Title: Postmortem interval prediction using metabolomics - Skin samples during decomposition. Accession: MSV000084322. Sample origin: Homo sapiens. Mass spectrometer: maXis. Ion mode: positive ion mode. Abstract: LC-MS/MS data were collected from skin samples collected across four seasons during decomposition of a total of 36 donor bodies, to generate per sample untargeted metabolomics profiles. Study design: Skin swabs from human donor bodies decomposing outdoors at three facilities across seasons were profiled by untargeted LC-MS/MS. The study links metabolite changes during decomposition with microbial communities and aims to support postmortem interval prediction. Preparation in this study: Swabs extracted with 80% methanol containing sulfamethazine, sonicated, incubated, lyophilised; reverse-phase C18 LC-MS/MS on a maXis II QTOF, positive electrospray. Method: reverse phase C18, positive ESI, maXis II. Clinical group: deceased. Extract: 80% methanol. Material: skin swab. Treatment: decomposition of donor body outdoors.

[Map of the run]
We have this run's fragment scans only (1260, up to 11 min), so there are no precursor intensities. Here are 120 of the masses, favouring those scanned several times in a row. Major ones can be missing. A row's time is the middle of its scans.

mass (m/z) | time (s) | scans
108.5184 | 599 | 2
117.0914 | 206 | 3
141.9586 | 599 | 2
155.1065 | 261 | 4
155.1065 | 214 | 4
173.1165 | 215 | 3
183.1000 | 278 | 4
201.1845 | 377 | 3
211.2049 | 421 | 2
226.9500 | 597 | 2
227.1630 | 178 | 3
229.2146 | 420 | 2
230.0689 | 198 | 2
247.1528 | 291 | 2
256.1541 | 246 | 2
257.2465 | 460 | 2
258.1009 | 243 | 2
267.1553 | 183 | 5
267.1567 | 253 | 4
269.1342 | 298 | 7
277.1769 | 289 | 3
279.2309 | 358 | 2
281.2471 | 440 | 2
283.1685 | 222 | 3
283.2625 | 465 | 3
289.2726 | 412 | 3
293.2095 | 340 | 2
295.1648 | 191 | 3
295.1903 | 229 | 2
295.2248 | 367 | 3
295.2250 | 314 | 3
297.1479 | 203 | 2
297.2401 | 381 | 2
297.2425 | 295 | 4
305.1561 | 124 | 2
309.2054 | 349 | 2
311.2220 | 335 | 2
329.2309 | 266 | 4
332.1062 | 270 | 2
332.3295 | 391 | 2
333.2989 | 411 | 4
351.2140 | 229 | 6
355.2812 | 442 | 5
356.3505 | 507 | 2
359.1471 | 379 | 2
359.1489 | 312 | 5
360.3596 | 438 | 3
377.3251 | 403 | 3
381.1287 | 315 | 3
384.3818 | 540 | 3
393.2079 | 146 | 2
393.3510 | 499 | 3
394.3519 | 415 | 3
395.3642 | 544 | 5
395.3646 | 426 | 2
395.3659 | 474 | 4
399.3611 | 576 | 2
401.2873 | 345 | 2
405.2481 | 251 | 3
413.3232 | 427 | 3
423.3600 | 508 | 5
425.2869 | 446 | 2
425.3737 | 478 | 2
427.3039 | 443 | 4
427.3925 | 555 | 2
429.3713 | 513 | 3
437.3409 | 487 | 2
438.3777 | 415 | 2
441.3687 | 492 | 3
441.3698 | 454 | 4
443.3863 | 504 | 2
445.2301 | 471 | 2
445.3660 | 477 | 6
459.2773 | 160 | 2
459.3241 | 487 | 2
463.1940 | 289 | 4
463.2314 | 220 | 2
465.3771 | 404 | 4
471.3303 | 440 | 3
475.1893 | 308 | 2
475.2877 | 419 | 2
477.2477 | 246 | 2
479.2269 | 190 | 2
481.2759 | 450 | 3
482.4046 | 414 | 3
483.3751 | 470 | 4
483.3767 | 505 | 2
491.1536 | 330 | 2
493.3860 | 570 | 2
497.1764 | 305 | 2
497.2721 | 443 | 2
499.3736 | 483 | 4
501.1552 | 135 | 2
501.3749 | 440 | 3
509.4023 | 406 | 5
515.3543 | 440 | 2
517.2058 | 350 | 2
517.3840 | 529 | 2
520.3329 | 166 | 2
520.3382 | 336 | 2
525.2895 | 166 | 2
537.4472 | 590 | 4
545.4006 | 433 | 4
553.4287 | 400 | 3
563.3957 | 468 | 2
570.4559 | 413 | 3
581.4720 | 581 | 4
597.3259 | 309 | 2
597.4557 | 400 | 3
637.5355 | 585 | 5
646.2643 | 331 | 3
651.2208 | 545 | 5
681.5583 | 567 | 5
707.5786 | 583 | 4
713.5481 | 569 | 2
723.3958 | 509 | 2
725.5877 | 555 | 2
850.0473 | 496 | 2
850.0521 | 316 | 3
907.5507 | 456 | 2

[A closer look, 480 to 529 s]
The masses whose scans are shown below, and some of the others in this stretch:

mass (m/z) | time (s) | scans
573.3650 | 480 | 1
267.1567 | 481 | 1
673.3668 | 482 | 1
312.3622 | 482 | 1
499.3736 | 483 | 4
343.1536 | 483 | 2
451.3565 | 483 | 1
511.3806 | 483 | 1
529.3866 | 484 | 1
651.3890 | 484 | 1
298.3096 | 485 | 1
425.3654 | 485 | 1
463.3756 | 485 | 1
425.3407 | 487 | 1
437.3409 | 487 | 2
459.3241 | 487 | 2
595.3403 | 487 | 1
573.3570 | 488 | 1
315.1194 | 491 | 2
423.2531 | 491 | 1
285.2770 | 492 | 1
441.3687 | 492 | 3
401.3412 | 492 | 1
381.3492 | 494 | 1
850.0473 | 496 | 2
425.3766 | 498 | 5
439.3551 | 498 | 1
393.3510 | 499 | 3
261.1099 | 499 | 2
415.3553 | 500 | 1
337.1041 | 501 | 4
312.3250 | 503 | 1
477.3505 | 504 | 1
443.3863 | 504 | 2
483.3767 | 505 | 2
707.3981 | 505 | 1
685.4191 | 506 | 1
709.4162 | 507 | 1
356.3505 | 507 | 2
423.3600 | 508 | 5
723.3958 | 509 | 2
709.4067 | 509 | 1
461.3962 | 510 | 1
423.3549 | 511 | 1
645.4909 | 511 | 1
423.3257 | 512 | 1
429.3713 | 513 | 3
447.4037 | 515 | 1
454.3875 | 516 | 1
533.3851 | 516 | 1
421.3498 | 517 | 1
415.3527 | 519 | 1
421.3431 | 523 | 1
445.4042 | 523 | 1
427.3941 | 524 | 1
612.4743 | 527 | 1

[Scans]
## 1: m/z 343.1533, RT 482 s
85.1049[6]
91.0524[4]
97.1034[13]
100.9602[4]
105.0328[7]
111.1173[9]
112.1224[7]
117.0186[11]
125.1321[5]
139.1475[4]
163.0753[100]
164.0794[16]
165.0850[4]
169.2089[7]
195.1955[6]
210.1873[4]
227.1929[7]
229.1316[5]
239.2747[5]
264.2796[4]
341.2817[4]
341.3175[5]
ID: [M+H]+ of C20H22O5, probably Di(propylene glycol) dibenzoate, CC(COCC(C)OC(=O)c1ccccc1)OC(=O)c1ccccc1. (p = 0.83).
Candidates for C20H22O5 [M+H]+, with the chance of each:
  Di(propylene glycol) dibenzoate, CC(COCC(C)OC(=O)c1ccccc1)OC(=O)c1ccccc1 (83%)
  2-(2-benzoyloxypropoxy)propyl benzoate, CC(COC(=O)c1ccccc1)OCC(C)OC(=O)c1ccccc1 (5%)
  other (12%)
Peak assignments:
  105.0328 C7H5O+ benzoyl
  111.1173 C8H15+
  117.0186 C4H5O4+
  125.1321 C9H17+
  163.0753 C10H11O2+ (piece *CC(C)OC(=O)c1ccccc1)

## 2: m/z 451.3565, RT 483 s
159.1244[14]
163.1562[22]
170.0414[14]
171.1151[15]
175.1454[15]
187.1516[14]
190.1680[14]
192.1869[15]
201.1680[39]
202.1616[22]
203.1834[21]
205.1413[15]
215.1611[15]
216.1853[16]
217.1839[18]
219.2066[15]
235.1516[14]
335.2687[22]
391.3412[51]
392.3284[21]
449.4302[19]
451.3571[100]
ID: Composition C31H47O2+; not identified further. This scan alone may not settle the call. Some main peaks are unassigned, so the spectrum may be mixed.

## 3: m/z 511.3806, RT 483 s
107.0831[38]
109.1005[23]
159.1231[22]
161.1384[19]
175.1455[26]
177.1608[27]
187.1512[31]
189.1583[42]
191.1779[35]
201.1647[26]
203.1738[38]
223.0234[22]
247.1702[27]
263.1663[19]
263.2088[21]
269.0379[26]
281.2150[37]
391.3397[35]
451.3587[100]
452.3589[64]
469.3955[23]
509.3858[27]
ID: Composition C33H51O4+; not identified further. This scan alone may not settle the call. Some main peaks are unassigned, so the spectrum may be mixed.

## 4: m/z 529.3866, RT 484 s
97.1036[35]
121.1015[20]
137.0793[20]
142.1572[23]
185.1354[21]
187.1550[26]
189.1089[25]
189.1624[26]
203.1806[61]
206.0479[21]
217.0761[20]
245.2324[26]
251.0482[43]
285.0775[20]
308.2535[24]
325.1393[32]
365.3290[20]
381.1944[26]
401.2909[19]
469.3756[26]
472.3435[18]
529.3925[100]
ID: Best ion formula, uncertain: C33H53O5+. This scan alone may not settle the call.

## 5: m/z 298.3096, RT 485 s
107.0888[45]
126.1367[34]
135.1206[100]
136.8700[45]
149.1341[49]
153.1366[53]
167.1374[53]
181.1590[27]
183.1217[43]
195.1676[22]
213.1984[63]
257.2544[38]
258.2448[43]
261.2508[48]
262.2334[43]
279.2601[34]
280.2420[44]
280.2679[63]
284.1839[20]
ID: Best ion formula, uncertain: C19H40NO+. This scan alone may not settle the call.

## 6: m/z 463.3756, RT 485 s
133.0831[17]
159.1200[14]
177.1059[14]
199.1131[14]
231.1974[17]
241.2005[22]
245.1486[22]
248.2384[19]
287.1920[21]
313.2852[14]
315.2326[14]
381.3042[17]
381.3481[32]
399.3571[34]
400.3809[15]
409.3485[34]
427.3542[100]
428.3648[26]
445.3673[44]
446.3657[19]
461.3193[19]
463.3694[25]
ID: Best ion formula, uncertain: C29H51O4+. Some main peaks are unassigned, so the spectrum may be mixed.

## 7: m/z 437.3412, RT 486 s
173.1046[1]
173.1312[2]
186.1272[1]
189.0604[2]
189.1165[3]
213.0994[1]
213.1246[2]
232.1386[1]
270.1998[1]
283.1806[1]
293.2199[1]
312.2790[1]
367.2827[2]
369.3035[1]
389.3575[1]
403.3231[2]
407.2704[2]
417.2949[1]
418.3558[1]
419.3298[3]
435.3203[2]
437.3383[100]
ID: Best ion formula, uncertain: C30H45O2+.

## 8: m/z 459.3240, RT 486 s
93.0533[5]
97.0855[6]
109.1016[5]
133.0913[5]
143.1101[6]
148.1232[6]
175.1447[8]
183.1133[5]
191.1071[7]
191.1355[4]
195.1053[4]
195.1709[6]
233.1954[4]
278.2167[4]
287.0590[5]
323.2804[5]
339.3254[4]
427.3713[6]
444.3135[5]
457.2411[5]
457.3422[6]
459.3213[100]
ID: Fragments with one fitting formula: 109.1016 C8H13+, 93.0533 C3H9O3+. No confident formula. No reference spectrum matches.

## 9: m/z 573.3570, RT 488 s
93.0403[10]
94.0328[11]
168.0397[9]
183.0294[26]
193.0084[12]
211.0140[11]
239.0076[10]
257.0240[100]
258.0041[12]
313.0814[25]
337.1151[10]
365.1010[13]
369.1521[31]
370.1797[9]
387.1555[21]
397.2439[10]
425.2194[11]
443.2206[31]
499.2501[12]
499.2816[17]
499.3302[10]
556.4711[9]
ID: Best ion formula, uncertain: C30H53O10+. This scan alone may not settle the call. Some main peaks are unassigned, so the spectrum may be mixed.

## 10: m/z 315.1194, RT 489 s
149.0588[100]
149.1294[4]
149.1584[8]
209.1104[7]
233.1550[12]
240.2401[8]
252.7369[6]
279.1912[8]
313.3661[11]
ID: [M+H]+ of C18H18O5, probably Diethylene glycol dibenzoate, O=C(OCCOCCOC(=O)c1ccccc1)c1ccccc1. This scan alone may not settle the call. (p = 0.79).
Candidates for C18H18O5 [M+H]+, with the chance of each:
  Diethylene glycol dibenzoate, O=C(OCCOCCOC(=O)c1ccccc1)c1ccccc1 (79%)
  other (21%)
Peak assignments:
  149.0588 C9H9O2+ (piece *CCOC(=O)c1ccccc1)

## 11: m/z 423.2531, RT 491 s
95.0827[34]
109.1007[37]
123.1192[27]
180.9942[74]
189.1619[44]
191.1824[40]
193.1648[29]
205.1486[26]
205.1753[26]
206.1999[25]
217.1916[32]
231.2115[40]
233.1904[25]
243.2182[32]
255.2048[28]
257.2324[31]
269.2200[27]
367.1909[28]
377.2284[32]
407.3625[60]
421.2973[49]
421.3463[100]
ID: Neutral losses: C4H8 to 367.1909. No confident formula. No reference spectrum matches.

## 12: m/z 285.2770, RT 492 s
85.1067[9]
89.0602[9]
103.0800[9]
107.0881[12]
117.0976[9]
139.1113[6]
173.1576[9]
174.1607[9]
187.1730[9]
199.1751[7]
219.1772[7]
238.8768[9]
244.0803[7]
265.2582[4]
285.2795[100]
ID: Best ion formula, uncertain: C18H37O2+. This scan alone may not settle the call.

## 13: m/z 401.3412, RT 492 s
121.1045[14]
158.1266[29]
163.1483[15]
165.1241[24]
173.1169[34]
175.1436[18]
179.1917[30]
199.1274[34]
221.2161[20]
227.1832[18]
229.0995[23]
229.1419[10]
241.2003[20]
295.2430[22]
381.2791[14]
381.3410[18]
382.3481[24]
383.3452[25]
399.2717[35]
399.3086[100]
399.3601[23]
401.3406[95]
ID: Best ion formula, uncertain: C27H45O2+. This scan alone may not settle the call. Some main peaks are unassigned, so the spectrum may be mixed.

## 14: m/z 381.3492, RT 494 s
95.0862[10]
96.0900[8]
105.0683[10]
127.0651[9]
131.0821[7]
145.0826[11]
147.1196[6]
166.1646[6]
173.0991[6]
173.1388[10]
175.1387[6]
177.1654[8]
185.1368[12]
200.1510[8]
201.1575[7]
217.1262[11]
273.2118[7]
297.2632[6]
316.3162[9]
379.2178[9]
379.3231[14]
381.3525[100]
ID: Best ion formula, uncertain: C28H45+. This scan alone may not settle the call.

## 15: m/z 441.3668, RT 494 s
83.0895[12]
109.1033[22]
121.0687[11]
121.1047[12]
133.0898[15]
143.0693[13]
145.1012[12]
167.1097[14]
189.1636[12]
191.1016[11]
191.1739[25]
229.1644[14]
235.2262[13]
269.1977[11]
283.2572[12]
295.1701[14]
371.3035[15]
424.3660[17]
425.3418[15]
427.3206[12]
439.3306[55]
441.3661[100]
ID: No confident formula. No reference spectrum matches.

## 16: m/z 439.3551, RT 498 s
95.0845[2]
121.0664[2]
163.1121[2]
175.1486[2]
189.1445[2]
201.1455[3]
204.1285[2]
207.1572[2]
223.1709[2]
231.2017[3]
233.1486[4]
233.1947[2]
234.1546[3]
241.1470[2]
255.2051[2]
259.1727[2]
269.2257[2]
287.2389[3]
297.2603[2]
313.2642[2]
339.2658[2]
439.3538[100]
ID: Best ion formula, uncertain: C30H47O2+. This scan alone may not settle the call.

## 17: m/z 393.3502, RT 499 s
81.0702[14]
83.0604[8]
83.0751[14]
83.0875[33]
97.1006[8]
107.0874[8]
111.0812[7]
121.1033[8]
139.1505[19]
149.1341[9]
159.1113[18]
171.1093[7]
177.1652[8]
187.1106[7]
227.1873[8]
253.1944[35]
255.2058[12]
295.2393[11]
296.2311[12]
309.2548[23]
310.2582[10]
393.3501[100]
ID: Fragments with one fitting formula: 149.1341 C11H17+, 107.0874 C8H11+, 97.1006 C7H13+. No confident formula. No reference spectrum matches.

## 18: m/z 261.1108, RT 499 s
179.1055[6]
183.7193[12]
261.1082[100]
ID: Best ion formula, uncertain: C13H18NaO4+. Another ion of the same compound would help confirm this.

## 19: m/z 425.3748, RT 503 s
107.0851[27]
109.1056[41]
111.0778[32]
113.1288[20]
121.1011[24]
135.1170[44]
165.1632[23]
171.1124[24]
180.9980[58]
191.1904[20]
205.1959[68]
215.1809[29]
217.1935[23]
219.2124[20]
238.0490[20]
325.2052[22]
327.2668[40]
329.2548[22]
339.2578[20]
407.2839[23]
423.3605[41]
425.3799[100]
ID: Best ion formula, uncertain: C30H49O+. This scan alone may not settle the call. Some main peaks are unassigned, so the spectrum may be mixed.

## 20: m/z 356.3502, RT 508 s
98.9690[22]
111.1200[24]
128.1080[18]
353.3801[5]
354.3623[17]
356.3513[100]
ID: Best ion formula, uncertain: C22H46NO2+. This scan alone may not settle the call.

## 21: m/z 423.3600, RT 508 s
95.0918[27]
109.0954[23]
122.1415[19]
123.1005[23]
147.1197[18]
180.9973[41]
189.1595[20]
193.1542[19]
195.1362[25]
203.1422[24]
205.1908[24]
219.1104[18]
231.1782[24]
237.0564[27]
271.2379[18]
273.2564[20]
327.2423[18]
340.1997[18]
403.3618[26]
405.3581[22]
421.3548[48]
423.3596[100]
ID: Best ion formula, uncertain: C30H47O+. This scan alone may not settle the call. Some main peaks are unassigned, so the spectrum may be mixed.

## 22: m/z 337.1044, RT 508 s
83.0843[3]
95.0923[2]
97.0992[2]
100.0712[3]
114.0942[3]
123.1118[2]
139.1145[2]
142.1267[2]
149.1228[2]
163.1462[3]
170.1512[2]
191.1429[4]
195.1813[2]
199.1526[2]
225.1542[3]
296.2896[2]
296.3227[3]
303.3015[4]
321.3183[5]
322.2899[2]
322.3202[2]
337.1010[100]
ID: Best ion formula, uncertain: C18H18NaO5+. Another ion of the same compound would help confirm this.

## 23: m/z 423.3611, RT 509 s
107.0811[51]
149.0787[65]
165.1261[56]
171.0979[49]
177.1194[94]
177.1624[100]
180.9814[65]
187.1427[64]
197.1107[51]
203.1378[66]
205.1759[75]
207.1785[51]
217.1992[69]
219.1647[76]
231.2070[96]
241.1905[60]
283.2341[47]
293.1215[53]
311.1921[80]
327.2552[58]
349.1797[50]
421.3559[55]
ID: Best ion formula, uncertain: C30H47O+. This scan alone may not settle the call. Some main peaks are unassigned, so the spectrum may be mixed.

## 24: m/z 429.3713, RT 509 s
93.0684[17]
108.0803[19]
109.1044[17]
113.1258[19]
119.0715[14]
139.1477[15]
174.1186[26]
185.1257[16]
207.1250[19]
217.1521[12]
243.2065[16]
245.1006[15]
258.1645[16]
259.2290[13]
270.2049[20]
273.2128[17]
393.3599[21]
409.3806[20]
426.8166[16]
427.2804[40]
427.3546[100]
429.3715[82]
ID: Composition C29H49O2+; not identified further. This scan alone may not settle the call.

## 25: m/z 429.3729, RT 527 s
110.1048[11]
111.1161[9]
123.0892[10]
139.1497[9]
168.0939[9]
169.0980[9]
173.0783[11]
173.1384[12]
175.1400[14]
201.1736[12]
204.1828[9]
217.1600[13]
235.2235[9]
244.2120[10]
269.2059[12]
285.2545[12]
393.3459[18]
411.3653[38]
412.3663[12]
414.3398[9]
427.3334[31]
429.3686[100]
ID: Best ion formula, uncertain: C29H49O2+.

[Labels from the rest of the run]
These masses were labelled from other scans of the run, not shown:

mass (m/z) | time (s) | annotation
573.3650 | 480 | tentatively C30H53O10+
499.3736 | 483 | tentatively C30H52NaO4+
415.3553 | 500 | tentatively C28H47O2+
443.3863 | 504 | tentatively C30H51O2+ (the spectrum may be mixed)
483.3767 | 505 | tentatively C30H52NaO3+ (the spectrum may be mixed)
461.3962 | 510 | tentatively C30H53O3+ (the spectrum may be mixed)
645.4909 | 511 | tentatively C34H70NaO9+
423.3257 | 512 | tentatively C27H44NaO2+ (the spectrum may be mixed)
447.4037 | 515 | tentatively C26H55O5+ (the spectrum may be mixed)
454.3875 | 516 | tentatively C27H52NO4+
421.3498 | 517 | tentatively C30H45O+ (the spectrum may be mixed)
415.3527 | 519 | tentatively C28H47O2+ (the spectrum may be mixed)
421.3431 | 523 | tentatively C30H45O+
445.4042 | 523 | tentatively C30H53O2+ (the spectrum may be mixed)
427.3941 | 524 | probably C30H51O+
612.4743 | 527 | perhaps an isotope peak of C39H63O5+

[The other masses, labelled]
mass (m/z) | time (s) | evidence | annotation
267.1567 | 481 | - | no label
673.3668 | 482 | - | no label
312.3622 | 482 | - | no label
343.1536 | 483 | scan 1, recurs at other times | likely Di(propylene glycol) dibenzoate, C20H22O5 [M+H]+, usually a lab contaminant (perhaps background, or a peak's tail)
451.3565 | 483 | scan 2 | probably C31H47O2+ (the spectrum may be mixed)
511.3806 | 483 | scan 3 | probably C33H51O4+ (the spectrum may be mixed)
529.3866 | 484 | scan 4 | tentatively C33H53O5+
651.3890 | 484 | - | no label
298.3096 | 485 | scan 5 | tentatively C19H40NO+
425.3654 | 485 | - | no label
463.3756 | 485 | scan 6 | tentatively C29H51O4+ (the spectrum may be mixed)
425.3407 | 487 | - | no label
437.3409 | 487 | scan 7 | tentatively C30H45O2+
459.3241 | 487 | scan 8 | no label
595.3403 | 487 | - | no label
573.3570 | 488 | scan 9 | tentatively C30H53O10+ (the spectrum may be mixed)
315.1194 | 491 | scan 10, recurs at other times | likely Diethylene glycol dibenzoate, C18H18O5 [M+H]+, usually a lab contaminant (perhaps background, or a peak's tail)
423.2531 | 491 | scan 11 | no label
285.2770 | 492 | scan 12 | tentatively C18H37O2+
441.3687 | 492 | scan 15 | no label
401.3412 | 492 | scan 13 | tentatively C27H45O2+ (the spectrum may be mixed)
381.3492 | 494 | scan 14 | tentatively C28H45+
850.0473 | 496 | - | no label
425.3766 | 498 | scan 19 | tentatively C30H49O+ (the spectrum may be mixed)
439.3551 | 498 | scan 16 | tentatively C30H47O2+
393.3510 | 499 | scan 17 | no label
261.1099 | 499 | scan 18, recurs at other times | tentatively C13H18NaO4+ (perhaps background, or a peak's tail)
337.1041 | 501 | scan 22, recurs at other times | tentatively C18H18NaO5+ (perhaps background, or a peak's tail)
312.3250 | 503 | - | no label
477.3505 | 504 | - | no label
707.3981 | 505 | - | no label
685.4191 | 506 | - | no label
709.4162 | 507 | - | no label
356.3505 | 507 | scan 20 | tentatively C22H46NO2+
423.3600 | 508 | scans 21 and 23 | tentatively C30H47O+ (the spectrum may be mixed)
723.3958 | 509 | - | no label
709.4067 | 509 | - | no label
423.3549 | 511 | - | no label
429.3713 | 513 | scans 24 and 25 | probably C29H49O2+
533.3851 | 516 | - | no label